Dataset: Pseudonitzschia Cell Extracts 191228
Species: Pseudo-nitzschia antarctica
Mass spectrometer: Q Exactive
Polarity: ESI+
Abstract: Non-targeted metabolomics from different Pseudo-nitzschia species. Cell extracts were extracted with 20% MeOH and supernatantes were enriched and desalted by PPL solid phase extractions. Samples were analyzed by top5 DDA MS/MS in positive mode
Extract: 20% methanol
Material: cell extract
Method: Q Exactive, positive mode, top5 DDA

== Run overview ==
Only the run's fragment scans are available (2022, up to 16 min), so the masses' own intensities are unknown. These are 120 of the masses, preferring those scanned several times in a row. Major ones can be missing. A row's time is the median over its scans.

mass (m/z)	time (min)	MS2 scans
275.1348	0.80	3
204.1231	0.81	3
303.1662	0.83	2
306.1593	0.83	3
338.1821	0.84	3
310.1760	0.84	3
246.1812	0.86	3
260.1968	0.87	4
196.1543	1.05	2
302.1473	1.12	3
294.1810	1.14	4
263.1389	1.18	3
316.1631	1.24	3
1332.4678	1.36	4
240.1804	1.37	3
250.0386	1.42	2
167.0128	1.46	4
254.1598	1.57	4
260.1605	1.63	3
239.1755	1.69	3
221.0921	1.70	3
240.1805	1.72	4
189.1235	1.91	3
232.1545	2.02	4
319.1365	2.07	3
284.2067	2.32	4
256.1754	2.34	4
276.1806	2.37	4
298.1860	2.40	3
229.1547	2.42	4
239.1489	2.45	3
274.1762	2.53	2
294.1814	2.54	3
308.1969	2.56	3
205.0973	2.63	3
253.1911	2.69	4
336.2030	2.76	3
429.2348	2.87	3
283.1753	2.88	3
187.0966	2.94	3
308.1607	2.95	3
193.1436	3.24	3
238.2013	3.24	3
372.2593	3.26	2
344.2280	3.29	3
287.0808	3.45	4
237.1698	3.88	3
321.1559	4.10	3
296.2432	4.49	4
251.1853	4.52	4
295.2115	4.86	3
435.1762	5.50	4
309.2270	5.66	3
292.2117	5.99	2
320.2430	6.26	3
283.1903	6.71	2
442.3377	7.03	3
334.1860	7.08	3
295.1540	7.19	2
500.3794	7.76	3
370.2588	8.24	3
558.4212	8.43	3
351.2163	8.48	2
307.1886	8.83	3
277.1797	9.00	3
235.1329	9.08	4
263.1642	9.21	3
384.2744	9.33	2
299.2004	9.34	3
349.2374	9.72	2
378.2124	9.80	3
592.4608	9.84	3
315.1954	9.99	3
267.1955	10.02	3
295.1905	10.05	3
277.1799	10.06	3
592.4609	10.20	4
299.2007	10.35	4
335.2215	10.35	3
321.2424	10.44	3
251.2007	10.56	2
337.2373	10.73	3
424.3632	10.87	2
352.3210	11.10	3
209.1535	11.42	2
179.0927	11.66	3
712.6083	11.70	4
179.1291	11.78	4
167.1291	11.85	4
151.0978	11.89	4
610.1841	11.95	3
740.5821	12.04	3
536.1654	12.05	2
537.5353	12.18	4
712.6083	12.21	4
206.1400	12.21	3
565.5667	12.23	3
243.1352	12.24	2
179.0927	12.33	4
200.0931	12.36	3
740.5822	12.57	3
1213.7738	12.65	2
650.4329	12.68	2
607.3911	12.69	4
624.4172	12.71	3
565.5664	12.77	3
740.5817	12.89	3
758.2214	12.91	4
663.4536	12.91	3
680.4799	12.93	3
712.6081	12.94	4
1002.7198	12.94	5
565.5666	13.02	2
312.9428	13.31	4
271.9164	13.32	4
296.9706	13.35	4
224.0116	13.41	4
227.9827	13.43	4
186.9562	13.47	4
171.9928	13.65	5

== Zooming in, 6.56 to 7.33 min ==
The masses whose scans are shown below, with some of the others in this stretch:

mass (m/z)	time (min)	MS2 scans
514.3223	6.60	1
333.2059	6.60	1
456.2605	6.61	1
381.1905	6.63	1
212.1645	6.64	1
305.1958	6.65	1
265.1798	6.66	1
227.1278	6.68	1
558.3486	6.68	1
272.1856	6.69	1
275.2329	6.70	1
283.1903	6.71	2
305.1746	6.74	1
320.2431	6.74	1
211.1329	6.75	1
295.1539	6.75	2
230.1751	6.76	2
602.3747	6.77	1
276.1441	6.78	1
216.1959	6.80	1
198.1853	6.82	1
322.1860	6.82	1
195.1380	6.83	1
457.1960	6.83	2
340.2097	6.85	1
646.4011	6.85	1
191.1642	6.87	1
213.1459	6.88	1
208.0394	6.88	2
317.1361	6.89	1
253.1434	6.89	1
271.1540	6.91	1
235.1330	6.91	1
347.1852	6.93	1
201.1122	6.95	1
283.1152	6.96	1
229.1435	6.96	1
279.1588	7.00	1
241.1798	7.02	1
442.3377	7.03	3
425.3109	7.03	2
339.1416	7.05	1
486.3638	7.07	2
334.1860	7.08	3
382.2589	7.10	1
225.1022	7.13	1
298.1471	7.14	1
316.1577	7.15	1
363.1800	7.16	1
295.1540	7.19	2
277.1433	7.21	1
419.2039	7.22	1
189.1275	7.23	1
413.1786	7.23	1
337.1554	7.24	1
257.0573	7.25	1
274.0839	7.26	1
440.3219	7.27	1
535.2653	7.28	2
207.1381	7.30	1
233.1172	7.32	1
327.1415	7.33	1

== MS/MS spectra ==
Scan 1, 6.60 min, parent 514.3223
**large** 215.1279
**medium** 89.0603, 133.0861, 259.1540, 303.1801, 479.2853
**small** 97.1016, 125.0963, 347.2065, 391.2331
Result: Likely formula C23H44O11 ([M+NH4]+, ion C23H48NO11+).
Possible structures for C23H44O11 [M+NH4]+ (probability): 15% O=C(O)CCCCCCCC(=O)OCCOCCOCCOCCOCCOCCOCCO (in silico) | 7% O=C(CCCCCCCC(=O)OCCOCCOCCOCCO)OCCOCCOCCO (in silico) | 78% not listed
Peak formulas, by exact mass: 89.0603 C4H9O2+ | 97.1016 C7H13+ | 125.0963 C8H13O+ | 133.0861 C6H13O3+ | 215.1279 C11H19O4+ | 259.1540 C13H23O5+ | 479.2853 C23H43O10+ (loss of H2O + NH3)

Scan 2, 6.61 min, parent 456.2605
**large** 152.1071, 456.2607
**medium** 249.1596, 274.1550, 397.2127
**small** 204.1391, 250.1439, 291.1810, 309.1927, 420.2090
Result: Likely formula C24H33N5O4 ([M+H]+, ion C24H34N5O4+).
Peak formulas, by exact mass: 152.1071 C9H14NO+ | 204.1391 C13H18NO+ | 249.1596 C14H21N2O2+ | 250.1439 C14H20NO3+ | 274.1550 C15H20N3O2+ (loss of C9H14N2O2) | 309.1927 C15H25N4O3+ (loss of C9H9NO) | 397.2127 C23H29N2O4+ (loss of CH5N3) | 456.2607 C24H34N5O4+ (precursor)

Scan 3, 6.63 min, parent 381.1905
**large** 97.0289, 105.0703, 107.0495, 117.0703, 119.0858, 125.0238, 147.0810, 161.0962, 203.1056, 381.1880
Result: Ranked ion formulas (unconfirmed): C20H29O7+, score 0.88. If right, neutral C20H28O7, [M+H]+. Assuming C20H29O7+: assigned product ions: 161.0962 C11H13O+, 147.0810 C10H11O+, 125.0238 C6H5O3+, 119.0858 C9H11+, 117.0703 C9H9+, 107.0495 C7H7O+, 105.0703 C8H9+, 97.0289 C5H5O2+.

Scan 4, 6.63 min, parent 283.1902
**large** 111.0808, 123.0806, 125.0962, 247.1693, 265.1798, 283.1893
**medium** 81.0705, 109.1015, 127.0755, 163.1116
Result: Ion formula C16H27O4+; adduct and structure open.
Peak formulas, by exact mass: 81.0705 C6H9+ | 109.1015 C8H13+ (loss of C8H14O4) | 111.0808 C7H11O+ (loss of C9H16O3) | 123.0806 C8H11O+ (loss of C8H16O3) | 125.0962 C8H13O+ (loss of C8H14O3) | 127.0755 C7H11O2+ (loss of C9H16O2) | 163.1116 C11H15O+ (loss of C5H12O3) | 247.1693 C16H23O2+ (loss of 2 H2O) | 265.1798 C16H25O3+ (loss of H2O) | 283.1893 C16H27O4+ (precursor)

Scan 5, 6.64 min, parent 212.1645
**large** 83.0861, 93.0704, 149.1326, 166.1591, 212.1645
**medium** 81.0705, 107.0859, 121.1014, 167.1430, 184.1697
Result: Ion formula C12H22NO2+; adduct and structure open.
Peak formulas, by exact mass: 81.0705 C6H9+ (loss of C6H13NO2) | 83.0861 C6H11+ (loss of C6H11NO2) | 93.0704 C7H9+ (loss of C5H13NO2) | 107.0859 C8H11+ (loss of C4H11NO2) | 121.1014 C9H13+ (loss of C3H9NO2) | 149.1326 C11H17+ (loss of CH5NO2) | 166.1591 C11H20N+ (loss of CH2O2) | 167.1430 C11H19O+ (loss of CH3NO) | 184.1697 C11H22NO+ (loss of CO) | 212.1645 C12H22NO2+ (precursor)

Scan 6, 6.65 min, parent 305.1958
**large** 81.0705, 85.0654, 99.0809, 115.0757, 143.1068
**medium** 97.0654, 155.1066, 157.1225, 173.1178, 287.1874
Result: Likely formula C15H28O6 ([M+H]+, ion C15H29O6+).
Peak formulas, by exact mass: 81.0705 C6H9+ | 85.0654 C5H9O+ | 97.0654 C6H9O+ | 99.0809 C6H11O+ | 115.0757 C6H11O2+ (loss of C9H18O4) | 143.1068 C8H15O2+ (loss of C7H14O4) | 155.1066 C9H15O2+ (loss of C6H14O4) | 157.1225 C9H17O2+ (loss of C6H12O4) | 173.1178 C9H17O3+ (loss of C6H12O3)

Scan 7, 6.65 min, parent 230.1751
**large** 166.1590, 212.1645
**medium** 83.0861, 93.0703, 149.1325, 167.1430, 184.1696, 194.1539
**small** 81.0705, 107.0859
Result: Likely formula C12H23NO3 ([M+H]+, ion C12H24NO3+).
Possible structures for C12H23NO3 [M+H]+ (probability): 21% 12-amino-12-oxododecanoic acid, NC(=O)CCCCCCCCCCC(=O)O (in silico) | 79% not listed
Peak formulas, by exact mass: 81.0705 C6H9+ (loss of C6H15NO3) | 83.0861 C6H11+ (loss of C6H13NO3) | 93.0703 C7H9+ | 107.0859 C8H11+ | 149.1325 C11H17+ | 166.1590 C11H20N+ (loss of CH2O2 + H2O) | 167.1430 C11H19O+ (loss of CH5NO2) | 184.1696 C11H22NO+ (loss of CH2O2) | 194.1539 C12H20NO+ (loss of 2 H2O) | 212.1645 C12H22NO2+ (loss of H2O)

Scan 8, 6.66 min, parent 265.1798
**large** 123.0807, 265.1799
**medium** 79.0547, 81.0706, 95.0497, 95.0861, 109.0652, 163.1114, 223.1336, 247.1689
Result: Ion formula C16H25O3+; adduct and structure open.
Peak formulas, by exact mass: 79.0547 C6H7+ (loss of C10H18O3) | 81.0706 C6H9+ (loss of C10H16O3) | 95.0497 C6H7O+ (loss of C10H18O2) | 95.0861 C7H11+ (loss of C9H14O3) | 109.0652 C7H9O+ (loss of C9H16O2) | 123.0807 C8H11O+ (loss of C8H14O2) | 163.1114 C11H15O+ (loss of C5H10O2) | 223.1336 C13H19O3+ (loss of C3H6) | 265.1799 C16H25O3+ (precursor)

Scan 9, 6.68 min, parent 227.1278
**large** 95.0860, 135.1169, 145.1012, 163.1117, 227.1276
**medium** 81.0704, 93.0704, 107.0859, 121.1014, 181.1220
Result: Ion formula C12H19O4+; adduct and structure open.
Peak formulas, by exact mass: 81.0704 C6H9+ (loss of C6H10O4) | 93.0704 C7H9+ (loss of C5H10O4) | 95.0860 C7H11+ (loss of C5H8O4) | 107.0859 C8H11+ (loss of C4H8O4) | 121.1014 C9H13+ (loss of C3H6O4) | 135.1169 C10H15+ (loss of C2H4O4) | 145.1012 C11H13+ | 163.1117 C11H15O+ (loss of CH2O2 + H2O) | 181.1220 C11H17O2+ (loss of CH2O2) | 227.1276 C12H19O4+ (precursor)

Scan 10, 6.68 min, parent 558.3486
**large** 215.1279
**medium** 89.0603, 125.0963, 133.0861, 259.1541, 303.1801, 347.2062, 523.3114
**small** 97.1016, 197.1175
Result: Likely formula C25H48O12 ([M+NH4]+, ion C25H52NO12+).
Possible structures for C25H48O12 [M+NH4]+ (probability): 13% O=C(O)CCCCCCCC(=O)OCCOCCOCCOCCOCCOCCOCCOCCO (in silico) | 9% O=C(CCCCCCCC(=O)OCCOCCOCCOCCO)OCCOCCOCCOCCO (in silico) | 78% not listed
Peak formulas, by exact mass: 89.0603 C4H9O2+ | 97.1016 C7H13+ | 125.0963 C8H13O+ | 133.0861 C6H13O3+ | 215.1279 C11H19O4+ | 259.1541 C13H23O5+ | 303.1801 C15H27O6+ | 523.3114 C25H47O11+ (loss of H2O + NH3)

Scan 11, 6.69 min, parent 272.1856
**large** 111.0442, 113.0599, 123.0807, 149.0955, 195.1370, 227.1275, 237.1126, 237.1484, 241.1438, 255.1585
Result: Ion formula C14H26NO4+; adduct and structure open.
Peak formulas, by exact mass: 111.0442 C6H7O2+ (loss of C8H19NO2) | 113.0599 C6H9O2+ (loss of C8H17NO2) | 123.0807 C8H11O+ (loss of C6H15NO3) | 227.1275 C12H19O4+ (loss of C2H7N) | 237.1484 C14H21O3+ (loss of H2O + NH3) | 241.1438 C13H21O4+ (loss of CH5N)

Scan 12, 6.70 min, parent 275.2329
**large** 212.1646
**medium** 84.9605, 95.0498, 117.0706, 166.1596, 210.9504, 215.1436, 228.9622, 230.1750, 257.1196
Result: Ranked ion formulas (unconfirmed): C14H31N2O3+, score 0.36.

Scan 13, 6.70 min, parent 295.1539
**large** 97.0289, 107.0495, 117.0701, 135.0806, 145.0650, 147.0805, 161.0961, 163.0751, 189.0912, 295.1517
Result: Ion formula C16H23O5+; adduct and structure open.
Peak formulas, by exact mass: 97.0289 C5H5O2+ (loss of C11H18O3) | 107.0495 C7H7O+ (loss of C9H16O4) | 117.0701 C9H9+ (loss of C7H14O5) | 135.0806 C9H11O+ (loss of C7H12O4) | 145.0650 C10H9O+ (loss of C6H14O4) | 147.0805 C10H11O+ (loss of C6H12O4) | 161.0961 C11H13O+ (loss of C5H10O4) | 163.0751 C10H11O2+ (loss of C6H12O3) | 189.0912 C12H13O2+ (loss of C4H10O3) | 295.1517 C16H23O5+ (precursor)

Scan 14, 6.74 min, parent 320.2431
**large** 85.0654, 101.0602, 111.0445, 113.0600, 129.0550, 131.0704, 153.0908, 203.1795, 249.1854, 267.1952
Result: Tentatively the lipid FA 16:1;O3 (C16H30O5, [M+NH4]+).
Peak formulas, by exact mass: 85.0654 C5H9O+ | 101.0602 C5H9O2+ | 111.0445 C6H7O2+ | 113.0600 C6H9O2+ | 129.0550 C6H9O3+ | 131.0704 C6H11O3+ (loss of C10H23NO2) | 153.0908 C9H13O2+ | 203.1795 C15H23+ | 249.1854 C16H25O2+

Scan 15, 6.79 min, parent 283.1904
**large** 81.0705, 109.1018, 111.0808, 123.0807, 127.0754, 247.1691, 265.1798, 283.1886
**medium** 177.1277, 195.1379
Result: Ion formula C16H27O4+; adduct and structure open.
Peak formulas, by exact mass: 81.0705 C6H9+ | 109.1018 C8H13+ (loss of C8H14O4) | 111.0808 C7H11O+ (loss of C9H16O3) | 123.0807 C8H11O+ (loss of C8H16O3) | 127.0754 C7H11O2+ (loss of C9H16O2) | 177.1277 C12H17O+ (loss of C4H10O3) | 195.1379 C12H19O2+ (loss of C4H8O2) | 247.1691 C16H23O2+ (loss of 2 H2O) | 265.1798 C16H25O3+ (loss of H2O) | 283.1886 C16H27O4+ (precursor)

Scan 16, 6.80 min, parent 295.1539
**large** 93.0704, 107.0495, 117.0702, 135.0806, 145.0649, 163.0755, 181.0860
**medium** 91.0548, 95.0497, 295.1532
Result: Ion formula C16H23O5+; adduct and structure open.
Peak formulas, by exact mass: 91.0548 C7H7+ | 93.0704 C7H9+ | 95.0497 C6H7O+ | 107.0495 C7H7O+ (loss of C9H16O4) | 117.0702 C9H9+ (loss of C7H14O5) | 135.0806 C9H11O+ (loss of C7H12O4) | 145.0649 C10H9O+ (loss of C6H14O4) | 163.0755 C10H11O2+ (loss of C6H12O3) | 181.0860 C10H13O3+ (loss of C6H10O2) | 295.1532 C16H23O5+ (precursor)

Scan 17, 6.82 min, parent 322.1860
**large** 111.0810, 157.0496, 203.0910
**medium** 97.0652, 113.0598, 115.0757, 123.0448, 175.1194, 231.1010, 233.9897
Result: Likely formula C14H24O7 ([M+NH4]+, ion C14H28NO7+).
Peak formulas, by exact mass: 97.0652 C6H9O+ | 111.0810 C7H11O+ | 113.0598 C6H9O2+ | 115.0757 C6H11O2+ | 123.0448 C7H7O2+ | 157.0496 C7H9O4+ | 203.0910 C9H15O5+ (loss of C5H13NO2)

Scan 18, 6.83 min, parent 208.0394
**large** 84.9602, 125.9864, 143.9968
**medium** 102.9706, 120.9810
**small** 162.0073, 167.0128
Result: Likely calcium adduct ion: CaC7H10N3O2+.

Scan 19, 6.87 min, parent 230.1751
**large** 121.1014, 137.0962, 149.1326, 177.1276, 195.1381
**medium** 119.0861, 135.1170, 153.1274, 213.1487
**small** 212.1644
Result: Likely formula C12H20O3 ([M+NH4]+, ion C12H24NO3+).
Peak formulas, by exact mass: 119.0861 C9H11+ | 121.1014 C9H13+ | 135.1170 C10H15+ | 137.0962 C9H13O+ | 149.1326 C11H17+ | 153.1274 C10H17O+ (loss of C2H7NO2) | 177.1276 C12H17O+ (loss of 2 H2O + NH3) | 195.1381 C12H19O2+ (loss of H2O + NH3) | 212.1644 C12H22NO2+ (loss of H2O) | 213.1487 C12H21O3+ (loss of NH3)

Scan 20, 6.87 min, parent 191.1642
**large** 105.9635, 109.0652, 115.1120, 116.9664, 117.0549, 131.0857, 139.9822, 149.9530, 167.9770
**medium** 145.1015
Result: Ion formula probably C10H23O3+. Much of the strong signal is not assigned to this ion.

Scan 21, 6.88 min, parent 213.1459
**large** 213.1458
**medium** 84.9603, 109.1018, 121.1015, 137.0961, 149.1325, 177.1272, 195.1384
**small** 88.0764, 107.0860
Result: Fragments with one fitting formula: 137.0961 C9H13O+.

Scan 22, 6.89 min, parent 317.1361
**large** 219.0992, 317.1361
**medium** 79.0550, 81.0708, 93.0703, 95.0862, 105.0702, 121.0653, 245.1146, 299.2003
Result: Ion formula probably C16H22NaO5+.
Peak formulas, by exact mass: 79.0550 C6H7+ | 81.0708 C6H9+ | 93.0703 C7H9+ | 95.0862 C7H11+ | 105.0702 C8H9+ | 121.0653 C8H9O+ (loss of C8H13NaO4) | 219.0992 C11H16NaO3+ (loss of C5H6O2) | 245.1146 C13H18NaO3+ (loss of C3H4O2) | 317.1361 C16H22NaO5+ (precursor)

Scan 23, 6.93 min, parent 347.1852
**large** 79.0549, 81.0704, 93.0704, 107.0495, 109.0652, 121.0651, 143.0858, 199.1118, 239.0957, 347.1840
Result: Fragments with one fitting formula: 143.0858 C11H11+, 121.0651 C8H9O+, 109.0652 C7H9O+, 107.0495 C7H7O+, 93.0704 C7H9+, 81.0704 C6H9+, 79.0549 C6H7+.

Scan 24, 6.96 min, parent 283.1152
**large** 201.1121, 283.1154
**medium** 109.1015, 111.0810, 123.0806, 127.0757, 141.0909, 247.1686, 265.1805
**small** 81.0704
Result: Ion formula probably C12H20NaO6+. A better scan would help confirm this.
Possible structures for C12H20O6 [M+Na]+ (probability): 6% COC1(C)CC(OC(C)=O)OC(C)C1OC(C)=O | 4% 2,2-bis(acetyloxymethyl)butyl acetate, CCC(COC(C)=O)(COC(C)=O)COC(C)=O | 90% not listed
Peak formulas, by exact mass: 81.0704 C6H9+ | 109.1015 C8H13+ (loss of C4H7NaO6) | 111.0810 C7H11O+ (loss of C5H9NaO5) | 123.0806 C8H11O+ (loss of C4H9NaO5) | 127.0757 C7H11O2+ (loss of C5H9NaO4) | 141.0909 C8H13O2+ (loss of C4H7NaO4) | 201.1121 C10H17O4+ (loss of C2H3NaO2) | 283.1154 C12H20NaO6+ (precursor)

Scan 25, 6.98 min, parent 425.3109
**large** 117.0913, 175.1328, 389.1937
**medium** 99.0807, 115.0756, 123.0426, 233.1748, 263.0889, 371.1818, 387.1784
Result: [M+H]+ of C21H44O8, probably PPG (7), CC(O)COC(C)COC(C)COC(C)COC(C)COC(C)COC(C)CO.
Possible structures for C21H44O8 [M+H]+ (probability): 81% PPG (7), CC(O)COC(C)COC(C)COC(C)COC(C)COC(C)COC(C)CO | 19% not listed
Peak formulas, by exact mass: 99.0807 C6H11O+ | 115.0756 C6H11O2+ | 117.0913 C6H13O2+ | 175.1328 C9H19O3+ | 233.1748 C12H25O4+ (loss of C9H20O4)

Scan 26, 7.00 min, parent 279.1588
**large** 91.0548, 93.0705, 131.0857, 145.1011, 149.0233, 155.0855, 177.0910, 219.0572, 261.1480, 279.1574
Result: Ion formula C16H23O4+; adduct and structure open.
Peak formulas, by exact mass: 91.0548 C7H7+ (loss of C9H16O4) | 93.0705 C7H9+ (loss of C9H14O4) | 131.0857 C10H11+ (loss of C6H12O4) | 145.1011 C11H13+ (loss of C5H10O4) | 149.0233 C8H5O3+ (loss of C8H18O) | 177.0910 C11H13O2+ (loss of C5H10O2) | 279.1574 C16H23O4+ (precursor)

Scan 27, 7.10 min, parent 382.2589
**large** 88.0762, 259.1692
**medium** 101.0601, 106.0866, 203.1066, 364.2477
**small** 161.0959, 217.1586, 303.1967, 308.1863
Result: Ion formula C21H36NO5+; adduct and structure open. Much of the strong signal is not assigned to this ion.

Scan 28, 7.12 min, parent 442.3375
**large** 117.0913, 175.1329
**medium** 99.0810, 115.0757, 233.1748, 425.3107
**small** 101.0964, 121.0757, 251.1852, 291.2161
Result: Appears at about the same time as scan 25, and together they fit one molecule, C21H44O8, as [M+H]+ there and [M+NH4]+ here. [M+NH4]+ of C21H44O8, probably PPG (7), CC(O)COC(C)COC(C)COC(C)COC(C)COC(C)COC(C)CO. Class: Organooxygen compounds.
Possible structures for C21H44O8 [M+NH4]+ (probability): 76% PPG (7), CC(O)COC(C)COC(C)COC(C)COC(C)COC(C)COC(C)CO | 4% CC(O)COCC(C)OCC(C)OCC(C)OCC(C)OCC(C)OCC(C)O | 20% not listed
Peak formulas, by exact mass: 99.0810 C6H11O+ | 101.0964 C6H13O+ | 115.0757 C6H11O2+ | 117.0913 C6H13O2+ | 175.1329 C9H19O3+ | 233.1748 C12H25O4+ | 425.3107 C21H45O8+ (loss of NH3)

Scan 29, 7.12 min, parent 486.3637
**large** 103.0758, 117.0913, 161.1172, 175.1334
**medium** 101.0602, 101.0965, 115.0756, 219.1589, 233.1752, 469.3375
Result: Likely formula C23H48O9 ([M+NH4]+, ion C23H52NO9+).
Peak formulas, by exact mass: 101.0602 C5H9O2+ | 101.0965 C6H13O+ | 103.0758 C5H11O2+ | 115.0756 C6H11O2+ | 117.0913 C6H13O2+ | 161.1172 C8H17O3+ | 175.1334 C9H19O3+ | 219.1589 C11H23O4+ | 233.1752 C12H25O4+ | 469.3375 C23H49O9+ (loss of NH3)

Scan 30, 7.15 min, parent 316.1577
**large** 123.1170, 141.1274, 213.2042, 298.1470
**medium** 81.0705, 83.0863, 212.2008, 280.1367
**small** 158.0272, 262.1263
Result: Likely formula C15H25NO4S ([M+H]+, ion C15H26NO4S+).
Peak formulas, by exact mass: 81.0705 C6H9+ | 83.0863 C6H11+ | 123.1170 C9H15+ (loss of C6H11NO4S) | 141.1274 C9H17O+ (loss of C6H9NO3S) | 212.2008 C13H26NO+ (loss of C2O3S) | 280.1367 C15H22NO2S+ (loss of 2 H2O)

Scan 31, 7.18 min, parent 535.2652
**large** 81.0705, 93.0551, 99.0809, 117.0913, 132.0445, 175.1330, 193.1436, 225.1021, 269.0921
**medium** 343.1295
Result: Likely formula C27H38N2O9 ([M+H]+, ion C27H39N2O9+).
Peak formulas, by exact mass: 81.0705 C6H9+ | 93.0551 C3H9O3+ | 99.0809 C6H11O+ | 117.0913 C6H13O2+ | 132.0445 C8H6NO+ | 175.1330 C9H19O3+ | 193.1436 C9H21O4+ | 225.1021 C14H13N2O+ | 269.0921 C15H13N2O3+ | 343.1295 C18H19N2O5+ (loss of C9H20O4)

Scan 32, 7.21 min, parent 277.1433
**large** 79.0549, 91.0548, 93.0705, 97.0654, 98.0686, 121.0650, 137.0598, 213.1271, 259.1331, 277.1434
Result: Ion formula C16H21O4+; adduct and structure open.
Peak formulas, by exact mass: 79.0549 C6H7+ (loss of C10H14O4) | 91.0548 C7H7+ (loss of C9H14O4) | 93.0705 C7H9+ (loss of C9H12O4) | 97.0654 C6H9O+ (loss of C10H12O3) | 121.0650 C8H9O+ (loss of C8H12O3) | 137.0598 C8H9O2+ (loss of C8H12O2) | 213.1271 C15H17O+ (loss of CH2O2 + H2O) | 259.1331 C16H19O3+ (loss of H2O) | 277.1434 C16H21O4+ (precursor)

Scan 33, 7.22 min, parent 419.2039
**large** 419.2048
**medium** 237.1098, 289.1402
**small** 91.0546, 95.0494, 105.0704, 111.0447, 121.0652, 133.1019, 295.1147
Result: Ion formula probably C21H32NaO7+.
Peak formulas, by exact mass: 91.0546 C7H7+ | 95.0494 C6H7O+ | 105.0704 C8H9+ | 111.0447 C6H7O2+ | 121.0652 C8H9O+ | 133.1019 C10H13+ | 237.1098 C11H18NaO4+ (loss of C10H14O3) | 419.2048 C21H32NaO7+ (precursor)

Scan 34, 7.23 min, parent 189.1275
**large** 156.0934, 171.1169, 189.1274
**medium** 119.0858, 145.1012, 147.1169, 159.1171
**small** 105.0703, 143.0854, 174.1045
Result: Ion formula C13H17O+; adduct and structure open.
Peak formulas, by exact mass: 105.0703 C8H9+ (loss of C5H8O) | 119.0858 C9H11+ (loss of C4H6O) | 143.0854 C11H11+ (loss of C2H6O) | 145.1012 C11H13+ (loss of C2H4O) | 147.1169 C11H15+ (loss of C2H2O) | 156.0934 C12H12+• | 159.1171 C12H15+ (loss of CH2O) | 171.1169 C13H15+ (loss of H2O) | 189.1274 C13H17O+ (precursor)

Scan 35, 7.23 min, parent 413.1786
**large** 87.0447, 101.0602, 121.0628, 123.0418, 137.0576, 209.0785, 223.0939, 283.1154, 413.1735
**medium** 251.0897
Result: Ion formula probably C18H30NaO9+.
Peak formulas, by exact mass: 87.0447 C4H7O2+ | 101.0602 C5H9O2+ | 121.0628 C6H10NaO+ | 123.0418 C5H8NaO2+ | 137.0576 C6H10NaO2+ | 209.0785 C9H14NaO4+ | 223.0939 C10H16NaO4+ (loss of C8H14O5) | 251.0897 C11H16NaO5+ (loss of C7H14O4) | 283.1154 C12H20NaO6+ (loss of C6H10O3)

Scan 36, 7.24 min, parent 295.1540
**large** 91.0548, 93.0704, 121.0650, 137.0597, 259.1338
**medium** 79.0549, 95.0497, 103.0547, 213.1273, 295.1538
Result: Likely formula C16H22O5 ([M+H]+, ion C16H23O5+).
Peak formulas, by exact mass: 79.0549 C6H7+ | 91.0548 C7H7+ | 93.0704 C7H9+ | 95.0497 C6H7O+ | 103.0547 C8H7+ (loss of C8H16O5) | 121.0650 C8H9O+ (loss of C8H14O4) | 137.0597 C8H9O2+ (loss of C8H14O3) | 213.1273 C15H17O+ | 259.1338 C16H19O3+ (loss of 2 H2O) | 295.1538 C16H23O5+ (precursor)

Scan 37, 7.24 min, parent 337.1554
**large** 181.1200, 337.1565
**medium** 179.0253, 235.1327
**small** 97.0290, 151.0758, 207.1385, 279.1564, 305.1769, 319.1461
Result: Ion formula probably C15H26N2NaO3S+. This ion alone may not settle the call.
Peak formulas, by exact mass: 97.0290 C5H5O2+ | 151.0758 C9H11O2+ (loss of C6H15N2NaOS) | 181.1200 C9H18NaO2+ (loss of C6H8N2OS) | 207.1385 C13H19O2+ (loss of C2H7N2NaOS) | 235.1327 C14H19O3+ | 319.1461 C15H24N2NaO2S+ (loss of H2O) | 337.1565 C15H26N2NaO3S+ (precursor)

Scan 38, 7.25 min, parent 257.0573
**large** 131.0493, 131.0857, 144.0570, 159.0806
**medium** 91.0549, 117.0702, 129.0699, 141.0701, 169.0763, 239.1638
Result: Ion formula probably C11H14O5P+.
Peak formulas, by exact mass: 91.0549 C7H7+ (loss of C4H7O5P) | 117.0702 C9H9+ (loss of C2H5O5P) | 129.0699 C10H9+ (loss of CH5O5P) | 131.0493 C9H7O+ (loss of C2H7O4P) | 131.0857 C10H11+ (loss of CH3O5P) | 141.0701 C11H9+ | 144.0570 C10H8O+• | 159.0806 C11H11O+ (loss of H3PO4)

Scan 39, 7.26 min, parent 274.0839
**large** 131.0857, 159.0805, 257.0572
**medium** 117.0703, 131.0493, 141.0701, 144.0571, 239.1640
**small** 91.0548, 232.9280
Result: Ion formula probably C11H17NO5P+.
Peak formulas, by exact mass: 91.0548 C7H7+ (loss of C4H10NO5P) | 117.0703 C9H9+ (loss of C2H8NO5P) | 131.0493 C9H7O+ | 131.0857 C10H11+ (loss of CH6NO5P) | 141.0701 C11H9+ | 257.0572 C11H14O5P+ (loss of NH3)

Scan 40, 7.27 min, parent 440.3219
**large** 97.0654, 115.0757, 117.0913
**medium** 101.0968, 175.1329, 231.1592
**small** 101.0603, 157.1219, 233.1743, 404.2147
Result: Likely formula C21H42O8 ([M+NH4]+, ion C21H46NO8+).
Possible structures for C21H42O8 [M+NH4]+ (probability): 13% CC(O)COC(C)COC(C)COC(C)COC(C)COC(C)COCC1CO1 (in silico) | 87% not listed
Peak formulas, by exact mass: 97.0654 C6H9O+ | 101.0968 C6H13O+ | 115.0757 C6H11O2+ | 117.0913 C6H13O2+ | 175.1329 C9H19O3+ | 231.1592 C12H23O4+

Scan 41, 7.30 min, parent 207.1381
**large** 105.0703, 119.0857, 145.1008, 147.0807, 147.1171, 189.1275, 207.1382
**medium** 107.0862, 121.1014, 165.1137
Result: Likely formula C13H18O2 ([M+H]+, ion C13H19O2+).
Possible structures for C13H18O2 [M+H]+ (probability): 5% CC1=CCC2(O1)C(C)=CC(=O)CC2(C)C | 5% 4-Oxo-b-ionone, CC(=O)C=CC1=C(C)C(=O)CCC1(C)C | 5% 3,5,5-trimethyl-4-[(E)-3-oxobut-1-enyl]cyclohex-2-en-1-one, CC(=O)C=CC1C(C)=CC(=O)CC1(C)C | 3% C=C1C=CCC(C)(C)C1(O)C=CC(C)=O | 82% not listed
Peak formulas, by exact mass: 105.0703 C8H9+ (loss of C5H10O2) | 107.0862 C8H11+ (loss of C5H8O2) | 119.0857 C9H11+ (loss of C4H8O2) | 121.1014 C9H13+ (loss of C4H6O2) | 145.1008 C11H13+ (loss of C2H6O2) | 147.0807 C10H11O+ (loss of C3H8O) | 147.1171 C11H15+ (loss of C2H4O2) | 189.1275 C13H17O+ (loss of H2O) | 207.1382 C13H19O2+ (precursor)

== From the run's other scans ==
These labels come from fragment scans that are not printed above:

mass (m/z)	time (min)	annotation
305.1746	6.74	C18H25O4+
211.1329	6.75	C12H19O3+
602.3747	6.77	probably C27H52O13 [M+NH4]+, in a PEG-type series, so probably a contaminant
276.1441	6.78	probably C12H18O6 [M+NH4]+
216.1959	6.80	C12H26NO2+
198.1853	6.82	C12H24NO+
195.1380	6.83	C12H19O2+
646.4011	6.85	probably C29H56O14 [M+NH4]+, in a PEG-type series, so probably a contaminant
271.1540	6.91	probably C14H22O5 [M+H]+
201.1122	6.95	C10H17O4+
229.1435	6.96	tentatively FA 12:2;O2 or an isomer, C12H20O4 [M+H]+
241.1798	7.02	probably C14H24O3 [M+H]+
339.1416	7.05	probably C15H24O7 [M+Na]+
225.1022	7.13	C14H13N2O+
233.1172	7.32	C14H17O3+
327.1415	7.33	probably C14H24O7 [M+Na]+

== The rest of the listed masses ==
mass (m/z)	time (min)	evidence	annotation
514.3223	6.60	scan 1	probably C23H44O11 [M+NH4]+, in a PEG-type series, so probably a contaminant
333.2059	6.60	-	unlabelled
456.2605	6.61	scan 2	probably C24H33N5O4 [M+H]+
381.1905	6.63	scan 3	unlabelled
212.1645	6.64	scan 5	C12H22NO2+
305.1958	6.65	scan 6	probably C15H28O6 [M+H]+
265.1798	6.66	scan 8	C16H25O3+
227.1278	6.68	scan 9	C12H19O4+
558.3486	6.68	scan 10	probably C25H48O12 [M+NH4]+, in a PEG-type series, so probably a contaminant
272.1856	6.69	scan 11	C14H26NO4+
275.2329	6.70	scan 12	unlabelled
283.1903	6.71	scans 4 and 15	C16H27O4+
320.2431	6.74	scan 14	tentatively FA 16:1;O3, C16H30O5 [M+NH4]+
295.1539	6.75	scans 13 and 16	C16H23O5+
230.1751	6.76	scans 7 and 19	probably C12H23NO3 [M+H]+
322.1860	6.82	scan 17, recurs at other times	probably C14H24O7 [M+NH4]+ (perhaps background, or a peak's tail)
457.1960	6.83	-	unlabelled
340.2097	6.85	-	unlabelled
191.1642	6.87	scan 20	tentatively C10H23O3+ (the spectrum may be mixed)
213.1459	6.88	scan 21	unlabelled
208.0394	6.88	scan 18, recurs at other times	probably a calcium adduct ion (perhaps background, or a peak's tail)
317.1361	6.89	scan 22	tentatively C16H22NaO5+
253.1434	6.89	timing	probably [M+H-H2O]+ of the molecule that gives 271.1540 (C14H22O5)
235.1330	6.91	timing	probably [M+H-2H2O]+ of the molecule that gives 271.1540 (C14H22O5)
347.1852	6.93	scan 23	unlabelled
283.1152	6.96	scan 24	tentatively C12H20NaO6+
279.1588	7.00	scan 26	C16H23O4+
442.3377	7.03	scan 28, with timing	probably [M+NH4]+ of the molecule that gives 425.3109 (likely PPG (7)), usually a lab contaminant
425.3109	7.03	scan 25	likely PPG (7), C21H44O8 [M+H]+, usually a lab contaminant
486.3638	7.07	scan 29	probably C23H48O9 [M+NH4]+
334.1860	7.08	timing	probably [M+NH4]+ of the molecule that gives 339.1416 (C15H24O7)
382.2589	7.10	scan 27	probably C21H36NO5+ (the spectrum may be mixed)
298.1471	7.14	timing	probably [M+H-H2O]+ of the molecule that gives 316.1577 (C15H25NO4S)
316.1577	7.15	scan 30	probably C15H25NO4S [M+H]+
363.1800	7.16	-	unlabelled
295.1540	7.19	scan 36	probably C16H22O5 [M+H]+
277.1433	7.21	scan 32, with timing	probably [M+H-H2O]+ of the molecule that gives 295.1540 (C16H22O5)
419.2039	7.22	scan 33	tentatively C21H32NaO7+
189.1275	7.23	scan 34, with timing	probably [M+H-H2O]+ of the molecule that gives 207.1381 (C13H18O2)
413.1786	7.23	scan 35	tentatively C18H30NaO9+
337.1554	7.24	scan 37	tentatively C15H26N2NaO3S+
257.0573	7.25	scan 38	tentatively C11H14O5P+
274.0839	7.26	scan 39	tentatively C11H17NO5P+
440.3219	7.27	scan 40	probably C21H42O8 [M+NH4]+
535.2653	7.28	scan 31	probably C27H38N2O9 [M+H]+
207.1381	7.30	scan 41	probably C13H18O2 [M+H]+

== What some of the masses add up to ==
- At 6.91 min, 3 masses probably come from one molecule, C14H22O5: 271.1540 [M+H]+, 253.1434 [M+H-H2O]+ and 235.1330 [M+H-2H2O]+.
- At 7.03 min, 2 masses probably come from one molecule, likely PPG (7) (C21H44O8), usually a lab contaminant: 425.3109 [M+H]+ and 442.3377 [M+NH4]+.
- At 7.05 min, 2 masses probably come from one molecule, C15H24O7: 339.1416 [M+Na]+ and 334.1860 [M+NH4]+.
- At 7.15 min, 2 masses probably come from one molecule, C15H25NO4S: 316.1577 [M+H]+ and 298.1471 [M+H-H2O]+.
- At 7.19 min, 2 masses probably come from one molecule, C16H22O5: 295.1540 [M+H]+ and 277.1433 [M+H-H2O]+.
- At 7.30 min, 2 masses probably come from one molecule, C13H18O2: 207.1381 [M+H]+ and 189.1275 [M+H-H2O]+.